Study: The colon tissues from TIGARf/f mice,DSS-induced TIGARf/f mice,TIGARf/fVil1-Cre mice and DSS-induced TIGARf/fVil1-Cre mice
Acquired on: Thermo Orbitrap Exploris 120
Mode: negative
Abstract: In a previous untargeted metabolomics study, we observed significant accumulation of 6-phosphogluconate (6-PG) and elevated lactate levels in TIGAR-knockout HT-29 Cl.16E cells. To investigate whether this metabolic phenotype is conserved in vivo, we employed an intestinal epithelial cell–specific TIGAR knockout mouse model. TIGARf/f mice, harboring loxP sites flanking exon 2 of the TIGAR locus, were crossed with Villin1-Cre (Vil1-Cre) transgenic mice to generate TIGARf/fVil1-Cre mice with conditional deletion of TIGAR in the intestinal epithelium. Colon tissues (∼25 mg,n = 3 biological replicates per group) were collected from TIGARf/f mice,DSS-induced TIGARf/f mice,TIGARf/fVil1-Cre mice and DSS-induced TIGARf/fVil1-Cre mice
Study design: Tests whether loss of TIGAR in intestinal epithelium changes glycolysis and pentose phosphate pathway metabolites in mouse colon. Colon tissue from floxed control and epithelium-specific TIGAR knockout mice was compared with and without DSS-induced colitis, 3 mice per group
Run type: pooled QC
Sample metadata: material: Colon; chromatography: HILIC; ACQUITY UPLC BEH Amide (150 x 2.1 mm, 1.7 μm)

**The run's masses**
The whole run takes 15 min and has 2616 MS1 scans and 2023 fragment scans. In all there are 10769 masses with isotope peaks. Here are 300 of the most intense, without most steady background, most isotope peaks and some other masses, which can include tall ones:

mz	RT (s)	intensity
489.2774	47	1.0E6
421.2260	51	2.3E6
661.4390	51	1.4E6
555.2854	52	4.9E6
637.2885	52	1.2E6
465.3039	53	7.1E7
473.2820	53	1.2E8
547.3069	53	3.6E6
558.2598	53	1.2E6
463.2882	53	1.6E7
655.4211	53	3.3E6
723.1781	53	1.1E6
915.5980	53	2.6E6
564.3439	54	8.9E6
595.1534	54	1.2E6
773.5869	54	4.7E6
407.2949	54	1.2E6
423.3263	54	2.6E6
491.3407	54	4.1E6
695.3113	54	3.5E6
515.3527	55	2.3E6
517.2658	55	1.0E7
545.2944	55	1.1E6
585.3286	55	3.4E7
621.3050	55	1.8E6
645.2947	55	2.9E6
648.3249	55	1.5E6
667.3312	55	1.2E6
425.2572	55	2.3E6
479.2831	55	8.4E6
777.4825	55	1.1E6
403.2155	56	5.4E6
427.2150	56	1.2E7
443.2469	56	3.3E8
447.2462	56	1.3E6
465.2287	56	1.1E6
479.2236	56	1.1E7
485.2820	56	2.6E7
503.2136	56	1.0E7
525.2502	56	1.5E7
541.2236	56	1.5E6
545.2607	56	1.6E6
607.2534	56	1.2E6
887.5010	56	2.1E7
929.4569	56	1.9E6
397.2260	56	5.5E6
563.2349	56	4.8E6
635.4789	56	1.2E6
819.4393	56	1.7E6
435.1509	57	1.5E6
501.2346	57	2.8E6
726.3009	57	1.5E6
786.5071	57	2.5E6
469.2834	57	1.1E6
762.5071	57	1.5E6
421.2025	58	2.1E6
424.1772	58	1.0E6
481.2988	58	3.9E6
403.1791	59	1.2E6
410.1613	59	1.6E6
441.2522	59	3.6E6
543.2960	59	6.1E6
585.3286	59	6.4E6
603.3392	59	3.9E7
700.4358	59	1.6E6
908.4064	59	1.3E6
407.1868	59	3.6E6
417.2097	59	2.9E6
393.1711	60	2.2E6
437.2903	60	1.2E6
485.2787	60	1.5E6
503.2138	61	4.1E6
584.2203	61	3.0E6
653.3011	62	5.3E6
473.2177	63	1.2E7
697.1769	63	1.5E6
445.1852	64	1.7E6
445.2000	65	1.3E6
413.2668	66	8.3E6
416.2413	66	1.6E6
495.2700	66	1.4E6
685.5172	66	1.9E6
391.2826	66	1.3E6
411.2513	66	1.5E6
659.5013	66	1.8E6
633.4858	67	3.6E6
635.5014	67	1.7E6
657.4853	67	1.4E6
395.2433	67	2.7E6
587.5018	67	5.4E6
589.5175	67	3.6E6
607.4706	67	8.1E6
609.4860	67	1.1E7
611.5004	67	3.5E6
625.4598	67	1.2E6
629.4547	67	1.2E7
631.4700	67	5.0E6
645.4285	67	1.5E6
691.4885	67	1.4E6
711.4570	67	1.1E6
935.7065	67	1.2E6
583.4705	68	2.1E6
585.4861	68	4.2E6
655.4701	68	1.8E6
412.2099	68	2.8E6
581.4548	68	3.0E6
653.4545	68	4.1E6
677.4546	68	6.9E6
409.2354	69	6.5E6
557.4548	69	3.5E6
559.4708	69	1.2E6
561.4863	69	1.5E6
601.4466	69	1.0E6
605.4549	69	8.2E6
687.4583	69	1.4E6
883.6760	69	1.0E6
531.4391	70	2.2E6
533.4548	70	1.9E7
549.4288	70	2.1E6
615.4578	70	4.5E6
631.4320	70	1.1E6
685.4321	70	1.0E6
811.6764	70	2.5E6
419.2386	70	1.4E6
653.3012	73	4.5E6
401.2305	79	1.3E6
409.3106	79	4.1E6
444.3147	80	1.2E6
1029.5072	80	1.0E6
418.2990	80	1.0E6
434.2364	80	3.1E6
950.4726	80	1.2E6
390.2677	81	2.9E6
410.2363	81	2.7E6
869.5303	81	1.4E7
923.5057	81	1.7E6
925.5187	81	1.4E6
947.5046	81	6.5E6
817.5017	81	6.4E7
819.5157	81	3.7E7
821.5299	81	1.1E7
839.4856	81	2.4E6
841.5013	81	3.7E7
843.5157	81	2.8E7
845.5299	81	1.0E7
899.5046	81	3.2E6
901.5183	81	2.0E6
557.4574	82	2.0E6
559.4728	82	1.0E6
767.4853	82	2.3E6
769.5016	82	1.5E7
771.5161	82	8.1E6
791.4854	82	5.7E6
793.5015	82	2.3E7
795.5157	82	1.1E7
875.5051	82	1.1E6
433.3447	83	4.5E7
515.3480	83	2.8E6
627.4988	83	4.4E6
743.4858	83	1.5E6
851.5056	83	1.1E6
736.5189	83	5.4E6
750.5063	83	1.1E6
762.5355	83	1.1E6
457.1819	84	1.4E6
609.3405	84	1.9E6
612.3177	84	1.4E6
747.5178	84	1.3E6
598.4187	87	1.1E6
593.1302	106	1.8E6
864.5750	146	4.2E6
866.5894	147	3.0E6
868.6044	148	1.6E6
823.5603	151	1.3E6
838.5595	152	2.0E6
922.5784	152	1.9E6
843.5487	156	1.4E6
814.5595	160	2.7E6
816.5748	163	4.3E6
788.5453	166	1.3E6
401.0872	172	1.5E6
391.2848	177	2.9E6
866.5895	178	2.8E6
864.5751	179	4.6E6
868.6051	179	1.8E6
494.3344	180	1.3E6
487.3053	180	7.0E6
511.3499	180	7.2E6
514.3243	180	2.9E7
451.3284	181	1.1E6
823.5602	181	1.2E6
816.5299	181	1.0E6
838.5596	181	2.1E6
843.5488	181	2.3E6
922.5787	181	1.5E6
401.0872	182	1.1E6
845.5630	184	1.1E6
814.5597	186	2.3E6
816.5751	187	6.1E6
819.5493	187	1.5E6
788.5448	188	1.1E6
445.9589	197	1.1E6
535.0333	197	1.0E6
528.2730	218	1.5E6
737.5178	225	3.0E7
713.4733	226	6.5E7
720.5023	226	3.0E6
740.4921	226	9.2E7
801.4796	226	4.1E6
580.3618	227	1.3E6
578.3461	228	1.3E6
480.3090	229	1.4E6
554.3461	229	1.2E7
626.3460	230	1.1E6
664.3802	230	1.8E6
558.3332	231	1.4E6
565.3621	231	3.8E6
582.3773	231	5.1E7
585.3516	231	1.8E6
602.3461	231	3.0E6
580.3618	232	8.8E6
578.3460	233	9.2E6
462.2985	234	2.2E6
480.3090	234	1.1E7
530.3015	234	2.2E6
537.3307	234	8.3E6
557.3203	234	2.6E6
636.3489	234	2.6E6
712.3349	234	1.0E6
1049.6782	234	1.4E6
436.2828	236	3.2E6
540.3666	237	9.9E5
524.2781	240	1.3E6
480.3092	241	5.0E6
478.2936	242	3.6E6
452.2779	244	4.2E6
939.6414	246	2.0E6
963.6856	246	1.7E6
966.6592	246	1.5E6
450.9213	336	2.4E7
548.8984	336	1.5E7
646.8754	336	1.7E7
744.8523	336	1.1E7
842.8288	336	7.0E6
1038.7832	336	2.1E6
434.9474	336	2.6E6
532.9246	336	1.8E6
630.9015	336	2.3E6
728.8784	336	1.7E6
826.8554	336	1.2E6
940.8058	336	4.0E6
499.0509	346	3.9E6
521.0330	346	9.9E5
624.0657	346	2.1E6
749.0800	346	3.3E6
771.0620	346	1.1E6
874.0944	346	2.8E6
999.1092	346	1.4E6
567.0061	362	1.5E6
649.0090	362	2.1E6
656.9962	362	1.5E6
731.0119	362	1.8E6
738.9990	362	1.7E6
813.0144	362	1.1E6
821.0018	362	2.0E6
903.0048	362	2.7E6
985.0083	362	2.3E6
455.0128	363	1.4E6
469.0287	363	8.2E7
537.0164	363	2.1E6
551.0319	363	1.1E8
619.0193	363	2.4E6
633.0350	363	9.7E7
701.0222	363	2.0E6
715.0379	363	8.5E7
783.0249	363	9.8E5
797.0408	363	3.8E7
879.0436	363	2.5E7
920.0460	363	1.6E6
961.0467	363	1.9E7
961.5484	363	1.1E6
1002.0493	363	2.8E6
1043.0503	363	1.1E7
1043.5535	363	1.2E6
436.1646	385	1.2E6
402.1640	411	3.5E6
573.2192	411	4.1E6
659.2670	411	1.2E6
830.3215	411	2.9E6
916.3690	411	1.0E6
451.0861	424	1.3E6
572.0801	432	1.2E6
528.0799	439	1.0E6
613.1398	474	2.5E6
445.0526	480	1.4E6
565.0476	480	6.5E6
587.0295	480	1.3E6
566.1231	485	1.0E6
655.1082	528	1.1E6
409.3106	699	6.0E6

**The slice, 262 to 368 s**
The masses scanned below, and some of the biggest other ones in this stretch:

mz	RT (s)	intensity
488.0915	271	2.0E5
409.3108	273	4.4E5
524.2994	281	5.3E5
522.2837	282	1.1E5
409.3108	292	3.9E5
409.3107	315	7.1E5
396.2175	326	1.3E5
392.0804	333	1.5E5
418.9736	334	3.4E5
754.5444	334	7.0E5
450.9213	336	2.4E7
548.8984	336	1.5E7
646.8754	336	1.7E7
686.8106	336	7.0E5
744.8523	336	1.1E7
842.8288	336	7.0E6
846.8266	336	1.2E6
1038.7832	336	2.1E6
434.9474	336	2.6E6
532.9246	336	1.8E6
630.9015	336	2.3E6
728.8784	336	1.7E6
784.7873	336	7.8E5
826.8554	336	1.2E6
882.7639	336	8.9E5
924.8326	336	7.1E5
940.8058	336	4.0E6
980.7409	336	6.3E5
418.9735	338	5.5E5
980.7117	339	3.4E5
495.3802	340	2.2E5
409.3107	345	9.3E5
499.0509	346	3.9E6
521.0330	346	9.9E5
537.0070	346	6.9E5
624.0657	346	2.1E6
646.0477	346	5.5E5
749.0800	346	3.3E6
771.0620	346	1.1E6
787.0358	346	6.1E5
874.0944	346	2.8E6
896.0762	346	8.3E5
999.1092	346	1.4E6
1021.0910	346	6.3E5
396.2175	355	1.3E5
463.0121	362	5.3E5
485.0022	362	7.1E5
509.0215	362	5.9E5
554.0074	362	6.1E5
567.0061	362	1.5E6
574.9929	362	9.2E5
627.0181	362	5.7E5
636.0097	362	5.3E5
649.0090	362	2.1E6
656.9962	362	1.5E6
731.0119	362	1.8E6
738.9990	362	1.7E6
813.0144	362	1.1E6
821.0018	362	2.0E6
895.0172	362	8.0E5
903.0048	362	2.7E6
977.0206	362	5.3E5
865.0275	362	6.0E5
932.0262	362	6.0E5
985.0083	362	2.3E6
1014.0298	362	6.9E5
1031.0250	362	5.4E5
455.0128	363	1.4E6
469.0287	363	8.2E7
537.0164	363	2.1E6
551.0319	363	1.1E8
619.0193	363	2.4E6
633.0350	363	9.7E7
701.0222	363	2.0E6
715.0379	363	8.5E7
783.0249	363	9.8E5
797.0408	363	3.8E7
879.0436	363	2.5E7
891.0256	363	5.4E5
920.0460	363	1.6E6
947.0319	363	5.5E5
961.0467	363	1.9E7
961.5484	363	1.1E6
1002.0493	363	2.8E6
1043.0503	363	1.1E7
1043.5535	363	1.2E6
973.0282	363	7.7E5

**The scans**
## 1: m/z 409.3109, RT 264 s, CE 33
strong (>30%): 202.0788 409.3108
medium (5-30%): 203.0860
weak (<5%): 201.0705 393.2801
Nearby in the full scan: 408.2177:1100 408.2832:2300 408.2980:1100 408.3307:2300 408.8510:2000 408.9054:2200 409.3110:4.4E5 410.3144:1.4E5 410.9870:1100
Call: C28H41O2-; most likely C28H42O2 as [M-H]-. No structure assigned.

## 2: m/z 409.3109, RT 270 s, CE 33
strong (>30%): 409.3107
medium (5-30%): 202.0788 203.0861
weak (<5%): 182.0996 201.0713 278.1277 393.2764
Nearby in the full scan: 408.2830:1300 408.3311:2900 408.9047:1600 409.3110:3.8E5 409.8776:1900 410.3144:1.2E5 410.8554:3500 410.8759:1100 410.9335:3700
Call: C28H41O2-; most likely C28H42O2 as [M-H]-. No structure assigned.

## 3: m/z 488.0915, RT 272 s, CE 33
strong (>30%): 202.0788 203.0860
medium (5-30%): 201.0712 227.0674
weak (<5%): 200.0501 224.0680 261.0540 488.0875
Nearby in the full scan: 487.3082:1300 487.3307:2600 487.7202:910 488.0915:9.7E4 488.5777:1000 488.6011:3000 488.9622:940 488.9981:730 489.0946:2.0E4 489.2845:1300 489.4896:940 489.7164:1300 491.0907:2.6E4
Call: No formula scored well. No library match.

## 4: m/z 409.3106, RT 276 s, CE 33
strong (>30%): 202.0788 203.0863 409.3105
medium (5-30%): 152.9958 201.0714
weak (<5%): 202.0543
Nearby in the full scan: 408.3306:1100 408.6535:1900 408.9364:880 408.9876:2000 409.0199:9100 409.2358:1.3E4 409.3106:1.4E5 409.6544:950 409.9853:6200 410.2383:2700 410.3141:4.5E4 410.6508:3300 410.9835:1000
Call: Ion formula probably C28H41O2-.

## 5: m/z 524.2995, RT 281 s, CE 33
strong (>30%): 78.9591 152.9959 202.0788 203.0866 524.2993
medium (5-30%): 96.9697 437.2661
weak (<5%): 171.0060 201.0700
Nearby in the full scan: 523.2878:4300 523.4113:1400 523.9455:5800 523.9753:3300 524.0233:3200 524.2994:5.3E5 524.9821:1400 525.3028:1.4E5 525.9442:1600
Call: Likely the lipid LPS 18:0 (C24H48NO9P, [M-H]-). Confidence 0.80.
Annotated peaks:
78.9591 = O3P-
96.9697 = H2O4P-
152.9959 = C3H6O5P-
437.2661 = C21H42O7P- (loss of C3H5NO2)
524.2993 = C24H47NO9P- precursor

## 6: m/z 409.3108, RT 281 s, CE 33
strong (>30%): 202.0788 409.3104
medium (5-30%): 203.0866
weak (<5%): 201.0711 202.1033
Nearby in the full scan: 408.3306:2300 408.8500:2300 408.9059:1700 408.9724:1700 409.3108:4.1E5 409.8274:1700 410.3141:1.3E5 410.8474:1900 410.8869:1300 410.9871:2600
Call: C28H41O2-; most likely C28H42O2 as [M-H]-. No structure assigned.

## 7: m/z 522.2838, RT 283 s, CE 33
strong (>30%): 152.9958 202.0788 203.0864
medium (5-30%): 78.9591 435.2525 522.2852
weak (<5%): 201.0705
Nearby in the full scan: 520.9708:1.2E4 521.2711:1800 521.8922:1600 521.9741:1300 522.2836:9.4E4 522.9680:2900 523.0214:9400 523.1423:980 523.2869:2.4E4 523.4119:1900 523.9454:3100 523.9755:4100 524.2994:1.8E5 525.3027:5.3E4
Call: [M-H]- of LPS 18:1, C24H46NO9P. Confidence 0.93.
Annotated peaks:
78.9591 = O3P-
152.9958 = C3H6O5P-
435.2525 = C21H40O7P- (loss of C3H5NO2)
522.2852 = C24H45NO9P- precursor

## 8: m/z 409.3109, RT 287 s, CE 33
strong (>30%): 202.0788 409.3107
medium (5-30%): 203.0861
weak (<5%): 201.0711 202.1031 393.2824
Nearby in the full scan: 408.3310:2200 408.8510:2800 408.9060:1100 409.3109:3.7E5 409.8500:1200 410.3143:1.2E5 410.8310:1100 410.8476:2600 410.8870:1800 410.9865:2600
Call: C28H41O2-; most likely C28H42O2 as [M-H]-. No structure assigned.

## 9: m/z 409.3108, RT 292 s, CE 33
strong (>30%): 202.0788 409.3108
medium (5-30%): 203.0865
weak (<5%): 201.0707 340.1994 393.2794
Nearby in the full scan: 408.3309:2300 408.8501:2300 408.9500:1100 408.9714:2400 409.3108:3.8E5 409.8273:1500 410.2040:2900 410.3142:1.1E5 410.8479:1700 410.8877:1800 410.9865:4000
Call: C28H41O2-; most likely C28H42O2 as [M-H]-. No structure assigned.

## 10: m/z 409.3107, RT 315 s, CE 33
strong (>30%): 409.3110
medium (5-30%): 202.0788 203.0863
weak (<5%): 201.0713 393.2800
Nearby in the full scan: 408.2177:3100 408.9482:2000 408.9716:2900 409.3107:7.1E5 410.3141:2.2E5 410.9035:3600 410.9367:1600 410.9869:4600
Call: C28H41O2-; most likely C28H42O2 as [M-H]-. No structure assigned.

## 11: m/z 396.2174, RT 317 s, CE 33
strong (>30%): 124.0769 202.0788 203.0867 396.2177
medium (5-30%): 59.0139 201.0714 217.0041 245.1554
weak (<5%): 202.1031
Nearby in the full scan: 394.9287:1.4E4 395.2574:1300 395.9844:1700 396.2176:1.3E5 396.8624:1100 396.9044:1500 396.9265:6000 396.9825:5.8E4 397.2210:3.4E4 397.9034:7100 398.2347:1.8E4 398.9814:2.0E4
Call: Tentative formulas, best first: C24H30NO4- 0.82. If right, neutral C24H31NO4, [M-H]-. Assuming C24H30NO4-: fragments: 245.1554 C16H21O2-, 124.0769 C7H10NO-, 59.0139 C2H3O2-. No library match.

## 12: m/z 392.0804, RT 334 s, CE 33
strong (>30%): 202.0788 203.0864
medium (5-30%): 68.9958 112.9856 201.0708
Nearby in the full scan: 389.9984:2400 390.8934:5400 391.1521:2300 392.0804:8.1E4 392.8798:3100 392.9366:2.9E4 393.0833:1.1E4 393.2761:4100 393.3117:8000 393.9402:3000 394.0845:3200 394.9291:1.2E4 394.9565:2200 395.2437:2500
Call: Ion formula probably C12H17F3NO10-. This ion alone may not settle the call. Some main peaks are unassigned, so the spectrum may be mixed.

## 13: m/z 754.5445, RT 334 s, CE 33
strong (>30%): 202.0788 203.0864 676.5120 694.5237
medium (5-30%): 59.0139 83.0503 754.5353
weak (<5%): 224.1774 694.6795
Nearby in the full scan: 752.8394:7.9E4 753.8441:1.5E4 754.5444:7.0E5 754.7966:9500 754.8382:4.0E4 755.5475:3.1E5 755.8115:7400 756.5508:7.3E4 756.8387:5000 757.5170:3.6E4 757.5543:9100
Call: Precursor loses C2H4O2 to 694.5237. Fragments with one fitting formula: 83.0503 C5H7O-, 59.0139 C2H3O2-. No formula scored well. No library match.

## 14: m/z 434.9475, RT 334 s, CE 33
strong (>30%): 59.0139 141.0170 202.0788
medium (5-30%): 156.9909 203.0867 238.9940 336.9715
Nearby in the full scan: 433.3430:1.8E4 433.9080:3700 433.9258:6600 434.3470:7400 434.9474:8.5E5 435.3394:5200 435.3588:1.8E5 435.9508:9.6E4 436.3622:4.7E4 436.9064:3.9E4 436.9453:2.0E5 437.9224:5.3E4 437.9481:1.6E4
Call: Reads as salt cluster ion (C8H15O12PNaK2-). Confidence 0.79.

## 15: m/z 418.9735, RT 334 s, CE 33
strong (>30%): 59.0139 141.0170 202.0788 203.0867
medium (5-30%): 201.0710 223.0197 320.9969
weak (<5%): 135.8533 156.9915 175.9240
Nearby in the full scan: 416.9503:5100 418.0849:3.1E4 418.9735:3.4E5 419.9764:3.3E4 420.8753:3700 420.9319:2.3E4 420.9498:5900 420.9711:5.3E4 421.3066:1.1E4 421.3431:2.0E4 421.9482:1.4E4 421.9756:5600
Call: Precursor loses H3PO4 to 320.9969. Fragments with one fitting formula: 59.0139 C2H3O2-. No formula scored well. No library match.

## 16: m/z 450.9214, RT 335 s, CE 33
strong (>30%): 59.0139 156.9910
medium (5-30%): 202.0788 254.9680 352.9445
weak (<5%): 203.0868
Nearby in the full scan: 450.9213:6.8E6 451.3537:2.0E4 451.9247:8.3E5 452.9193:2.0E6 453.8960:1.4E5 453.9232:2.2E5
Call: Precursor loses H3PO4 to 352.9445. Fragments with one fitting formula: 59.0139 C2H3O2-. No formula scored well. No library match.

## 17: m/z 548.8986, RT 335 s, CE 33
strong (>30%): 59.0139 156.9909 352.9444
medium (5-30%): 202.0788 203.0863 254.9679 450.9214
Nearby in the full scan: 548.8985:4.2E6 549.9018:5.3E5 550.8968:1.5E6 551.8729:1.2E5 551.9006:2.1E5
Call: Reads as salt cluster ion (C6H8O14F6P2Na3-). Confidence 0.84.

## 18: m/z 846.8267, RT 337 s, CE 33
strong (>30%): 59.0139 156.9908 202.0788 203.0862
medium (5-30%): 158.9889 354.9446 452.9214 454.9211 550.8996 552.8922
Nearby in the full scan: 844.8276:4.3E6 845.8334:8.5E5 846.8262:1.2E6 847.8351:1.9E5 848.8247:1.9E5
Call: Reads as salt cluster ion (C9H15O27P2Na10-). Confidence 0.71.

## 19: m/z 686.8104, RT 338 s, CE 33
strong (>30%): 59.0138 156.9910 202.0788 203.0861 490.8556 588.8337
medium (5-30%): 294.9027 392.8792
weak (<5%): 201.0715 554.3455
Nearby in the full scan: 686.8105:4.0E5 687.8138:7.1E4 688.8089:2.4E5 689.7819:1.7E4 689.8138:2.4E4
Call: Precursor loses H3PO4 to 588.8337. Fragments with one fitting formula: 59.0138 C2H3O2-. No formula scored well. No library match.

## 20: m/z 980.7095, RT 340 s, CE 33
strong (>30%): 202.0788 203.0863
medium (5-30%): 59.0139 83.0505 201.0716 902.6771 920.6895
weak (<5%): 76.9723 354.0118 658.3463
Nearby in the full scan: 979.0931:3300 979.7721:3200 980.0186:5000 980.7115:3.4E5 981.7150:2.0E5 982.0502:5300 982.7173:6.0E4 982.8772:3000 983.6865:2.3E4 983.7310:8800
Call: Precursor loses C2H4O2 to 920.6895. Fragments with one fitting formula: 83.0505 C5H7O-, 59.0139 C2H3O2-. No formula scored well. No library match.

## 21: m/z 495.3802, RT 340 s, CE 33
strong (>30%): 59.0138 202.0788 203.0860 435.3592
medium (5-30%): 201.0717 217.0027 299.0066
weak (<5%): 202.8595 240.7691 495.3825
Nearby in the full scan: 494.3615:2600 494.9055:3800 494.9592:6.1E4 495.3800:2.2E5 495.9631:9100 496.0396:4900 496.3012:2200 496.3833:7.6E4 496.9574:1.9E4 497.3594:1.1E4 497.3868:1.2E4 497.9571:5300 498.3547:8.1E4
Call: Precursor loses C2H4O2 to 435.3592. Fragments with one fitting formula: 59.0138 C2H3O2-. No formula scored well. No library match.

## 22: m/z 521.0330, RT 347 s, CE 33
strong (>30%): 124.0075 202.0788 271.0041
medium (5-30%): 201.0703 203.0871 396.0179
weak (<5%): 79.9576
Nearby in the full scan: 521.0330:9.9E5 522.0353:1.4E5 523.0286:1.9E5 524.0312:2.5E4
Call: Tentative formulas, best first: C21H17N2O10S2- 0.15. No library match.

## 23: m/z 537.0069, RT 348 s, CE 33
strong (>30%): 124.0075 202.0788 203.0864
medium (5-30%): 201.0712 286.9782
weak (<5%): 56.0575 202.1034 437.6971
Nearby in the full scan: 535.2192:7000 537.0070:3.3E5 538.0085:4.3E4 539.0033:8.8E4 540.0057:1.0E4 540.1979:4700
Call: Tentative formulas, best first: C13H18N2O17PS- 0.13. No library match.

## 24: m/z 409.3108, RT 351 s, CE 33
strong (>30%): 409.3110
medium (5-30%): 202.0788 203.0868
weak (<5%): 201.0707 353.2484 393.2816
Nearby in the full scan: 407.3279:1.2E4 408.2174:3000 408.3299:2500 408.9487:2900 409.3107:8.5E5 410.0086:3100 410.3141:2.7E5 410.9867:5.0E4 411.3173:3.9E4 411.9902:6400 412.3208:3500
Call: C28H41O2-; most likely C28H42O2 as [M-H]-. No structure assigned.

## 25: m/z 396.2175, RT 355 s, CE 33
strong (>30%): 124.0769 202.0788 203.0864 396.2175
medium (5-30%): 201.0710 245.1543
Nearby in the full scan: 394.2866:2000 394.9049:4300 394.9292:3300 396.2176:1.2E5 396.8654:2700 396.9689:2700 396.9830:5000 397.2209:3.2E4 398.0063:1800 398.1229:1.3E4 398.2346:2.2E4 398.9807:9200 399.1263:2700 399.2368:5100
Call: Tentative formulas, best first: C24H30NO4- 0.88. If right, neutral C24H31NO4, [M-H]-. Assuming C24H30NO4-: fragment formulas: 245.1543 C16H21O2-, 124.0769 C7H10NO-. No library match.

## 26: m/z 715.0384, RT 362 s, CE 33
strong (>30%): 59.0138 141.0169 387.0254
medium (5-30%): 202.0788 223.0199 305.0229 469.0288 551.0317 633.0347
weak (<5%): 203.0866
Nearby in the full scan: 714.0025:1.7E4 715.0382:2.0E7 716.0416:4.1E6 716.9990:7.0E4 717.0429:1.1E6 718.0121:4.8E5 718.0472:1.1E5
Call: Reads as salt cluster ion (C18H27O18Na8-). Confidence 0.56.

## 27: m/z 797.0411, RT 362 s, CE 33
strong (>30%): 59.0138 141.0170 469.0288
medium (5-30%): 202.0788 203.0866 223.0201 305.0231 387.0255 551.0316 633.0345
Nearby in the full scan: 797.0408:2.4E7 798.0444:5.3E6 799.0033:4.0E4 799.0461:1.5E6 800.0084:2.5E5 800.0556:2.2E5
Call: Reads as salt cluster ion (C20H30O20Na9-). Confidence 0.65.

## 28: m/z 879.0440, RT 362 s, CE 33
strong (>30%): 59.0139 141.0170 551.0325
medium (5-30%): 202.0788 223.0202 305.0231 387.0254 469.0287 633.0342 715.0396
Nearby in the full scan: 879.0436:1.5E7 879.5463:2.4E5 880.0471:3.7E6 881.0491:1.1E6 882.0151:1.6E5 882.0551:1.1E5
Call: Reads as salt cluster ion (C22H33O22Na10-). Confidence 0.92.

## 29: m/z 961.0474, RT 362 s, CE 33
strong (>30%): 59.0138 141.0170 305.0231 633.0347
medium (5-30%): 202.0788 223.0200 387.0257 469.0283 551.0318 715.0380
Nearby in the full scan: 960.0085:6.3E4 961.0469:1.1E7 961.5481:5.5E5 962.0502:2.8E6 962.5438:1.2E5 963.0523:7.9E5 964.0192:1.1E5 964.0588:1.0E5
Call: Reads as salt cluster ion (C24H36O24Na11-). Confidence 0.62.

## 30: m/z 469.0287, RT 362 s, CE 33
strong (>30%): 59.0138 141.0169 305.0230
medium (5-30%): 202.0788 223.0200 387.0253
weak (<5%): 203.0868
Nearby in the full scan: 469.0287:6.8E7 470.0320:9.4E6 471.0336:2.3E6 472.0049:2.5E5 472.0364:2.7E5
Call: Reads as salt cluster ion (C12H18O12Na5-). Confidence 0.92.

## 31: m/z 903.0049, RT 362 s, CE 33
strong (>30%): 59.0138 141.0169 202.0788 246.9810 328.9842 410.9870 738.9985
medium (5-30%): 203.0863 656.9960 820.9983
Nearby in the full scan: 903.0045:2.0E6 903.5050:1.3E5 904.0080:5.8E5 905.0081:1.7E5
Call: Reads as salt cluster ion (C20H33O24Na9K-). Confidence 0.76.

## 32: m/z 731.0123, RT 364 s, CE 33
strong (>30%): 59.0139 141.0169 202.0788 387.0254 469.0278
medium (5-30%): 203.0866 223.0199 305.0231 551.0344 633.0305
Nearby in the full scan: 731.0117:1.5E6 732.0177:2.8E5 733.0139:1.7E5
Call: Reads as salt cluster ion (C16H27O20PNa7-). Confidence 0.61.

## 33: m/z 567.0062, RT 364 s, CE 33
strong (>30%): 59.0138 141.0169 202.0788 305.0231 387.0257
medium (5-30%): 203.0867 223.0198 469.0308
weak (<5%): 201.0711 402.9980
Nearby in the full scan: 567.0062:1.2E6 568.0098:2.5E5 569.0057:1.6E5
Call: Reads as salt cluster ion (C14H21O14Na5K-). Confidence 0.56.

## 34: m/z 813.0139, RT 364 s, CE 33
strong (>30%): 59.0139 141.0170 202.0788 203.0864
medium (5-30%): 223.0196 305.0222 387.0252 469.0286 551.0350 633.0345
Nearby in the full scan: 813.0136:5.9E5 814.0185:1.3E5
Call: Reads as salt cluster ion (C20H30O20Na8K-). Confidence 0.65.

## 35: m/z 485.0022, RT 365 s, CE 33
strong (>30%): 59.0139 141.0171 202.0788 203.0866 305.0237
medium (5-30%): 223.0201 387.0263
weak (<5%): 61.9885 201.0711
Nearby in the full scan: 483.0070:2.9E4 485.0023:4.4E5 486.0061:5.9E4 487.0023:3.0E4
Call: Precursor loses H3PO4 to 387.0263. Fragments with one fitting formula: 59.0139 C2H3O2-. No formula scored well. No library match.

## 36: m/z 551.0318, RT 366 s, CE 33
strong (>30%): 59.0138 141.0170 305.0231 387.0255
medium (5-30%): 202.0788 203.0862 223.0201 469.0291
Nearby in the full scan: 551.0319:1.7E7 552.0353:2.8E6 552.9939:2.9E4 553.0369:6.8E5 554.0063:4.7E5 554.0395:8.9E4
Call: Reads as salt cluster ion (C14H21O14Na6-). Confidence 0.60.

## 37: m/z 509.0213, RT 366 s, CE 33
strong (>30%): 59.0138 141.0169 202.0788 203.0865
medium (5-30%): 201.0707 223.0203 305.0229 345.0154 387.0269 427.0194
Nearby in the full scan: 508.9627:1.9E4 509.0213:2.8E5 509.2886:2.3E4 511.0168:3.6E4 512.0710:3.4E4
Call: Reads as copper adduct ion (CuC15H18N4O12-). Confidence 0.65.

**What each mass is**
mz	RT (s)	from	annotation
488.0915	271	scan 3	unknown
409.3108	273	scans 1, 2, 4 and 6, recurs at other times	probably C28H42O2 [M-H]- (perhaps background, or a peak's tail)
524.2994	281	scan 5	likely LPS 18:0, C24H48NO9P [M-H]-
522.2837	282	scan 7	LPS 18:1, C24H46NO9P [M-H]-
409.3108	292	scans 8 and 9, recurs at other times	probably C28H42O2 [M-H]- (perhaps background, or a peak's tail)
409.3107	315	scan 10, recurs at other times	probably C28H42O2 [M-H]- (perhaps background, or a peak's tail)
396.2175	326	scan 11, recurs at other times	unknown (perhaps background, or a peak's tail)
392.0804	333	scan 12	tentatively C12H17F3NO10- (the spectrum may be mixed)
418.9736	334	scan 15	unknown
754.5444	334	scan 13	unknown
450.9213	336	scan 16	unknown
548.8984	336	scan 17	probably a salt cluster ion
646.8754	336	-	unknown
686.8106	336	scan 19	unknown
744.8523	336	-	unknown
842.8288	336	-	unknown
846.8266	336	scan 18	probably a salt cluster ion
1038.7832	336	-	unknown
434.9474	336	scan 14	probably a salt cluster ion
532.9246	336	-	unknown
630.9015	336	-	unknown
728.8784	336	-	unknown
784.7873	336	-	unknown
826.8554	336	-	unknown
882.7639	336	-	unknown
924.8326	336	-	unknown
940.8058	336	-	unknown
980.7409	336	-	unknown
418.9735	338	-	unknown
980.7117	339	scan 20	unknown
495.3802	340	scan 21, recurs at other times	unknown (perhaps background, or a peak's tail)
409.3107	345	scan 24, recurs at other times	probably C28H42O2 [M-H]- (perhaps background, or a peak's tail)
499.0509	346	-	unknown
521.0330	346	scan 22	unknown
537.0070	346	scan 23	unknown
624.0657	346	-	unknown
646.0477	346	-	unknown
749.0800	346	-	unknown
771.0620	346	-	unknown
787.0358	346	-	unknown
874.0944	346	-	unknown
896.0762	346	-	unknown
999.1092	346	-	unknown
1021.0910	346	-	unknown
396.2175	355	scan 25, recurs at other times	unknown (perhaps background, or a peak's tail)
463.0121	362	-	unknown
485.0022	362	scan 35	unknown
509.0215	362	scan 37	probably a copper adduct ion
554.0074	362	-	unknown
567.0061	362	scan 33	probably a salt cluster ion
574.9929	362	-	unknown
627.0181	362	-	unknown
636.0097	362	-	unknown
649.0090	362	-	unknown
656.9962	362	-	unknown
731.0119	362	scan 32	probably a salt cluster ion
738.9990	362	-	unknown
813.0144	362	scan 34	probably a salt cluster ion
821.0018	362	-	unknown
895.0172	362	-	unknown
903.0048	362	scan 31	probably a salt cluster ion
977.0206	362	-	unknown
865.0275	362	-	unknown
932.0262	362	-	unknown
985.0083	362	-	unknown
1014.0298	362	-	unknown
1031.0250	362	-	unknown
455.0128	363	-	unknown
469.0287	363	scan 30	probably a salt cluster ion
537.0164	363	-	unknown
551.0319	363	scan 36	probably a salt cluster ion
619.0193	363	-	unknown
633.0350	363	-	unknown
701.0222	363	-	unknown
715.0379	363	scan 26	probably a salt cluster ion
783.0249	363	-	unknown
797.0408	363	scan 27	probably a salt cluster ion
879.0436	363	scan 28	probably a salt cluster ion
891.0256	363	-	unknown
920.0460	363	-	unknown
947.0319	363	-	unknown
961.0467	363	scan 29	probably a salt cluster ion
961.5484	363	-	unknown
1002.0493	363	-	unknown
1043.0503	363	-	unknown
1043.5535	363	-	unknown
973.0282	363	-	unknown